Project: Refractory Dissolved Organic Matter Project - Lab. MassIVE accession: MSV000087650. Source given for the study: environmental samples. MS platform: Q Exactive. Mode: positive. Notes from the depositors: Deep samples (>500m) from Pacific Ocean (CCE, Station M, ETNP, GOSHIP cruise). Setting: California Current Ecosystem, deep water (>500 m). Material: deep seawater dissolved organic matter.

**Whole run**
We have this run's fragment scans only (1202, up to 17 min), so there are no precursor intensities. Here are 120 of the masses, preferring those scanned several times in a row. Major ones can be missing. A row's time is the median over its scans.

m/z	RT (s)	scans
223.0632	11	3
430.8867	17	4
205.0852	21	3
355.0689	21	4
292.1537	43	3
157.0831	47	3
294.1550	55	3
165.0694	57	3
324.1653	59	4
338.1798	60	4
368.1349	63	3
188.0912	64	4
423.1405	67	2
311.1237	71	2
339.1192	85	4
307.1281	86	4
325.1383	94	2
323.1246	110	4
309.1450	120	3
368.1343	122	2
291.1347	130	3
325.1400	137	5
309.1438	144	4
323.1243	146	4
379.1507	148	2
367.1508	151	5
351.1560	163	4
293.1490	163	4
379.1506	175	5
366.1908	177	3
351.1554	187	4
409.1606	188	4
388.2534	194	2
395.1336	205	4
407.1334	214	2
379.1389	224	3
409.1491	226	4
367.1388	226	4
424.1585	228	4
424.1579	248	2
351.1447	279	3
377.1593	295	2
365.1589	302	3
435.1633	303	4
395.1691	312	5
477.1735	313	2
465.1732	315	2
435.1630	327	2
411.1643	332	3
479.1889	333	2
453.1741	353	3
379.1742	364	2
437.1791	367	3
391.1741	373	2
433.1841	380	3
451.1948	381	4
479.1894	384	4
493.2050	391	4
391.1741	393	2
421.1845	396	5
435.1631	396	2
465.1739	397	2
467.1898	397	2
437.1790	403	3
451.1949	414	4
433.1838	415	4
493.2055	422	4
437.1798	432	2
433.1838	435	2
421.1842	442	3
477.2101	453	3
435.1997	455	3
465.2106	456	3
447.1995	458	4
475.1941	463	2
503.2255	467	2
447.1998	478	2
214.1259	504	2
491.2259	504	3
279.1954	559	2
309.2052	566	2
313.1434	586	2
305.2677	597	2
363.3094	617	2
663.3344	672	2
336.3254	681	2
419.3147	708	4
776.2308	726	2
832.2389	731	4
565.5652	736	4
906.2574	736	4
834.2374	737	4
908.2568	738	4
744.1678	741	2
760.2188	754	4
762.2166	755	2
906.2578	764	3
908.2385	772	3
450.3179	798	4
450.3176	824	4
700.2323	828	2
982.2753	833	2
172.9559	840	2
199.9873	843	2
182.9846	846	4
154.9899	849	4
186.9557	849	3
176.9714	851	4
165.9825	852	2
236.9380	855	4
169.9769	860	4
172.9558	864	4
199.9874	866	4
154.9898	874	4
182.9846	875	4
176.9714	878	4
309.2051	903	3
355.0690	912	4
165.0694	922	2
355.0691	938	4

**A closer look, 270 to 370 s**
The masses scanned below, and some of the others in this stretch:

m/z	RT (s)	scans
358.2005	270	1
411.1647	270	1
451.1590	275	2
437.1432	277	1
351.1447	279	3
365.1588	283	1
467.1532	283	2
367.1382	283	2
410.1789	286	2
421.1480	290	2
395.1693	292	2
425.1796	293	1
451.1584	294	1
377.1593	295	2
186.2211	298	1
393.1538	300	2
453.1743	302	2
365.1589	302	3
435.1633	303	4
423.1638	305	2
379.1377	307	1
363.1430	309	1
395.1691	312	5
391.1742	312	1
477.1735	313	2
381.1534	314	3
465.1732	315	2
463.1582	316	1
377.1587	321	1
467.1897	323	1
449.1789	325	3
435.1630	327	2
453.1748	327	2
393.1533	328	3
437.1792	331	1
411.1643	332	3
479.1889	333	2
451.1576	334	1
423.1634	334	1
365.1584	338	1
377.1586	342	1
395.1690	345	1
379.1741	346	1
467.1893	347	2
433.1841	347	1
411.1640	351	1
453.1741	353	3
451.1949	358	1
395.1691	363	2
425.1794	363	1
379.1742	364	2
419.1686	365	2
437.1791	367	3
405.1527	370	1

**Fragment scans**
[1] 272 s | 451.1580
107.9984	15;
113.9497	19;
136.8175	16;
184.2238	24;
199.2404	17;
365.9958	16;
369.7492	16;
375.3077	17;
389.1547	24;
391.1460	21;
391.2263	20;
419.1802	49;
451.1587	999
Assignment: Ion formula C22H27O10+; adduct and structure open. A better scan would help confirm this.

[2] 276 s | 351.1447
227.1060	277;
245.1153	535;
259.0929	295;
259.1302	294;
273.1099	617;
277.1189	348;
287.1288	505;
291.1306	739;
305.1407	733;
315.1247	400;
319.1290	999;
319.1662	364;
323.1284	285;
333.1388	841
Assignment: Losses from the precursor: CH2O2 + H2O to 287.1288. Formula: undetermined. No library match.

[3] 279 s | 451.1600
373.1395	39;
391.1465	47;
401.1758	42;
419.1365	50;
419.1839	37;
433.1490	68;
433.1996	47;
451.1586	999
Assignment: Ion formula C22H27O10+; adduct and structure open. A better scan would help confirm this.

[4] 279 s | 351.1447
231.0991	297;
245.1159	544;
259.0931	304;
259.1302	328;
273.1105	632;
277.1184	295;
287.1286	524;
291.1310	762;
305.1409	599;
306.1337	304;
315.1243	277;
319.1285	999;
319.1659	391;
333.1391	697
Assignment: Losses from the precursor: CH2O2 + H2O to 287.1286. Formula: undetermined. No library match.

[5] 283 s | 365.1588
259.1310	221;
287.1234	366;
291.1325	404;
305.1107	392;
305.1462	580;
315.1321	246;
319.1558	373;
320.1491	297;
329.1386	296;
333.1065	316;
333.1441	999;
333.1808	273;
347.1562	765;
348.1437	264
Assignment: Reads as metal adduct ion. (p = 0.70)

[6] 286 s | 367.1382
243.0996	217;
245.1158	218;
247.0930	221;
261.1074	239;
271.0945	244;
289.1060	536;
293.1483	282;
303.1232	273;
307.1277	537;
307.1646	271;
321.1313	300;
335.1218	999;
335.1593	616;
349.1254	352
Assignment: Likely calcium adduct ion: CaC13H26N3O5Na+. (p = 0.56)

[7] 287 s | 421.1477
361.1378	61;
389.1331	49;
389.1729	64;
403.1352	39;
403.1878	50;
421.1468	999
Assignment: Ion formula C21H25O9+; adduct and structure open. A better scan would help confirm this.

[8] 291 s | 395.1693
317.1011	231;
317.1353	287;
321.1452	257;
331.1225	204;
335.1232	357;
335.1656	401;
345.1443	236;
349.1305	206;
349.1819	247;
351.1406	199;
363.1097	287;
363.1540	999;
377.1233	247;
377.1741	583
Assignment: Ion formula C20H27O8+; adduct and structure open. A better scan would help confirm this.

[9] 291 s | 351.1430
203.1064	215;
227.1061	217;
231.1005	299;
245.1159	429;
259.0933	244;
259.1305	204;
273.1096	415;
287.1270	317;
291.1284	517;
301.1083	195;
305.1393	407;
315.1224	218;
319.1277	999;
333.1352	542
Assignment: Losses from the precursor: 2 H2O to 315.1224, CH2O2 + H2O to 287.1270. Formula: undetermined. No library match.

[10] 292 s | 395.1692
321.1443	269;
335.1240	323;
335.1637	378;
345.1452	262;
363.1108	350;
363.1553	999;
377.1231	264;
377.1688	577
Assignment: Ion formula C20H27O8+; adduct and structure open. A better scan would help confirm this.

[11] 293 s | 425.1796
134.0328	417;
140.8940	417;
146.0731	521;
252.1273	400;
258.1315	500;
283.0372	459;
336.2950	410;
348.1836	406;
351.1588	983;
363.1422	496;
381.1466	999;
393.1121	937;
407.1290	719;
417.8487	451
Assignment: Best ion formula, uncertain: C21H29O9+. This ion alone may not settle the call.

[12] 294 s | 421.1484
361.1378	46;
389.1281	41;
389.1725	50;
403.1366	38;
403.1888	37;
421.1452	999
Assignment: Ion formula C21H25O9+; adduct and structure open. A better scan would help confirm this.

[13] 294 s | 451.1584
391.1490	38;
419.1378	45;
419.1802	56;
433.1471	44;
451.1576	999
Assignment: Best ion formula, uncertain: C22H27O10+. A better scan would help confirm this.

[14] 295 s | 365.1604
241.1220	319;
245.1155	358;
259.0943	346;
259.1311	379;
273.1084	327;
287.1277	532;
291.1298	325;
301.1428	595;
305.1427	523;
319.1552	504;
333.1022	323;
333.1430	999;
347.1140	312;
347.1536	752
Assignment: Reads as metal adduct ion. A better scan would help confirm this. (p = 0.63)

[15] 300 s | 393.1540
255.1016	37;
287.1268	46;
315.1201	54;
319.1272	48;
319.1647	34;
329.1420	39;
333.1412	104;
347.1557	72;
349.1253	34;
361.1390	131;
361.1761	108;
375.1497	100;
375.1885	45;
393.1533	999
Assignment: Ion formula C20H25O8+; adduct and structure open. A better scan would help confirm this.

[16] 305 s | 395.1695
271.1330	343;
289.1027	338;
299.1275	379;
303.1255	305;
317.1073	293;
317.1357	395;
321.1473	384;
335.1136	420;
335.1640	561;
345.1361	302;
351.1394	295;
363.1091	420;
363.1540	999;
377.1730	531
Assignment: Ion formula C20H27O8+; adduct and structure open. A better scan would help confirm this.

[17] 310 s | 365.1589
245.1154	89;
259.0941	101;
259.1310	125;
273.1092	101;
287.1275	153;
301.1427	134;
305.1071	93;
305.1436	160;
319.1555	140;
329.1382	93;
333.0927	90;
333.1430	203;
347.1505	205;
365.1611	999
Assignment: Losses from the precursor: 2 H2O to 329.1382, CH2O2 + H2O to 301.1427. Formula: undetermined. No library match.

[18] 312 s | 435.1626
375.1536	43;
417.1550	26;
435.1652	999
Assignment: Best ion formula, uncertain: C22H27O9+. A better scan would help confirm this.

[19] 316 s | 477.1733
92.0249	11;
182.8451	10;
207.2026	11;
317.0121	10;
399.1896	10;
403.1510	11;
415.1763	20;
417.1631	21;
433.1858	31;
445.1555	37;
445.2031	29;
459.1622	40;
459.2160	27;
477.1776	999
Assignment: Losses from the precursor: H2O to 459.1622. Formula: undetermined. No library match.

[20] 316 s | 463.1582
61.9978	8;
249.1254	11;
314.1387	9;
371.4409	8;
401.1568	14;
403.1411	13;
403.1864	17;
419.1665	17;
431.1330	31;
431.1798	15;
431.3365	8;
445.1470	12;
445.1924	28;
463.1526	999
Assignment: Losses from the precursor: H2O to 445.1470, CO2 to 419.1665. Formula: undetermined. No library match.

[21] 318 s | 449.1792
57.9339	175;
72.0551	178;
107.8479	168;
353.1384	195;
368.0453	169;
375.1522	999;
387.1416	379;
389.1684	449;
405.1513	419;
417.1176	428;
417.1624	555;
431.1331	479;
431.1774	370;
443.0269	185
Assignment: Best ion formula, uncertain: C23H29O9+. A better scan would help confirm this.

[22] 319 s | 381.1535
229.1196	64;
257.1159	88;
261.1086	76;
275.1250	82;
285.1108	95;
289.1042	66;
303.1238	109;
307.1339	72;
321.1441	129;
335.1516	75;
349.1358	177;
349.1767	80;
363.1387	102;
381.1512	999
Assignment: Likely formula C19H24O8 ([M+H]+, ion C19H25O8+).

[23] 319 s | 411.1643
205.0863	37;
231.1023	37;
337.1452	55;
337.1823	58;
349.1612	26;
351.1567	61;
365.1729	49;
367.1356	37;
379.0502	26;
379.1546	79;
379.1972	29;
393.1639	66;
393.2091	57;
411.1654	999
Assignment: Ion formula C20H27O9+; adduct and structure open. A better scan would help confirm this.

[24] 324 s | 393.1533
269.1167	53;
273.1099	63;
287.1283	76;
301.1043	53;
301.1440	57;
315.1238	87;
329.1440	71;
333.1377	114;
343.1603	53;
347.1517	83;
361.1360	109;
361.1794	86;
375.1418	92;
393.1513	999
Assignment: Ion formula C20H25O8+; adduct and structure open. A better scan would help confirm this.

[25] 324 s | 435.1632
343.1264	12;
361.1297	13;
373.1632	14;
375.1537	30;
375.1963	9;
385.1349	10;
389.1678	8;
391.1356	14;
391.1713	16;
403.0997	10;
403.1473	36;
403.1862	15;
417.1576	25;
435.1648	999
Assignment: Best ion formula, uncertain: C22H27O9+. A better scan would help confirm this.

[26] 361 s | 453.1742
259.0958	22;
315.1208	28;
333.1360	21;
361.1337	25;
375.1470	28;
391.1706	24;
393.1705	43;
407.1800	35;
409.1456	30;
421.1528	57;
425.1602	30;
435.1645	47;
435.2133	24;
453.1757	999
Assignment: Best ion formula, uncertain: C22H29O10+. A better scan would help confirm this.

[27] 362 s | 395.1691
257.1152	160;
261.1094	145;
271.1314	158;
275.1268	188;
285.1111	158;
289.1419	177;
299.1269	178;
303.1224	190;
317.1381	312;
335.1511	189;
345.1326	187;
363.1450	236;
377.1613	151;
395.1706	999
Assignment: Formula: undetermined. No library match.

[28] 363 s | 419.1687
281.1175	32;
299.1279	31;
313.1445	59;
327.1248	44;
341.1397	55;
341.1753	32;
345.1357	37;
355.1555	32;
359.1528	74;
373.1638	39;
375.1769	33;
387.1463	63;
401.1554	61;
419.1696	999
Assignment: Ion formula C22H27O8+; adduct and structure open. A better scan would help confirm this.

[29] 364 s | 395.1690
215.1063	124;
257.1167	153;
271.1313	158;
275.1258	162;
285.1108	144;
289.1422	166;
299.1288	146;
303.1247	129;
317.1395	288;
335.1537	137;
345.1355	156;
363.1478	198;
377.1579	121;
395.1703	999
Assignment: Ion formula C20H27O8+; adduct and structure open. A better scan would help confirm this.

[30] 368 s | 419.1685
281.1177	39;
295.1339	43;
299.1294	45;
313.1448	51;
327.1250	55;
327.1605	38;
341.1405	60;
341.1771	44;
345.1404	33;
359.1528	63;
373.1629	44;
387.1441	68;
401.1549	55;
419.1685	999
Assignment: Ion formula C22H27O8+; adduct and structure open. A better scan would help confirm this.

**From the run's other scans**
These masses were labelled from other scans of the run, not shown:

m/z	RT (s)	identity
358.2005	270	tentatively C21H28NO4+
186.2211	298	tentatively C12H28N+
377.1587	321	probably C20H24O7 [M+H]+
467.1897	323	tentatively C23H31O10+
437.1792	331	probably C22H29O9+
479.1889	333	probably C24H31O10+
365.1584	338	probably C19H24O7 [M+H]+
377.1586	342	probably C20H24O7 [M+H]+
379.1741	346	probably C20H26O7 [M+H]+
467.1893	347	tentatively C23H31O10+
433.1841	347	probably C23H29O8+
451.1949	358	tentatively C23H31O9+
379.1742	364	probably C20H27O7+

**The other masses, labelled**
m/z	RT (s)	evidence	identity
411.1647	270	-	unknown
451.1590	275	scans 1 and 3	probably C22H27O10+
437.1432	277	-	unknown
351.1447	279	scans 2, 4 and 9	unknown
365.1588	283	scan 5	probably a metal adduct ion
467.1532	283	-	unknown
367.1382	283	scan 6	probably a calcium adduct ion
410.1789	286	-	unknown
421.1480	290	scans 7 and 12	probably C21H25O9+
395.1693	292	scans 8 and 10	probably C20H27O8+
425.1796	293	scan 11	tentatively C21H29O9+
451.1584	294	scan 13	tentatively C22H27O10+
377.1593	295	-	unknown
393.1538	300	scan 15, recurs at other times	probably C20H25O8+ (perhaps background, or a peak's tail)
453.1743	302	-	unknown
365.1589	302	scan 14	probably a metal adduct ion
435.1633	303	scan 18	tentatively C22H27O9+
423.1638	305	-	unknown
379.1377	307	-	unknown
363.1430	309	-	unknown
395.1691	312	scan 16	probably C20H27O8+
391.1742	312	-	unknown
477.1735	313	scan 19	unknown
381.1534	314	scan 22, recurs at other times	probably C19H24O8 [M+H]+ (perhaps background, or a peak's tail)
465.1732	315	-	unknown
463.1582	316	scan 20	unknown
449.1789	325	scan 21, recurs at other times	tentatively C23H29O9+ (perhaps background, or a peak's tail)
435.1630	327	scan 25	tentatively C22H27O9+
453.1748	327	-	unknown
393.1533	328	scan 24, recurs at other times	probably C20H25O8+ (perhaps background, or a peak's tail)
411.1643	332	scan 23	probably C20H27O9+
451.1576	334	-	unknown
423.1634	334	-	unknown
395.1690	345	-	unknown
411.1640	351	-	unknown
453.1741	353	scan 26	tentatively C22H29O10+
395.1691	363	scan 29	probably C20H27O8+
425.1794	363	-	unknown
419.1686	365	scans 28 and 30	probably C22H27O8+
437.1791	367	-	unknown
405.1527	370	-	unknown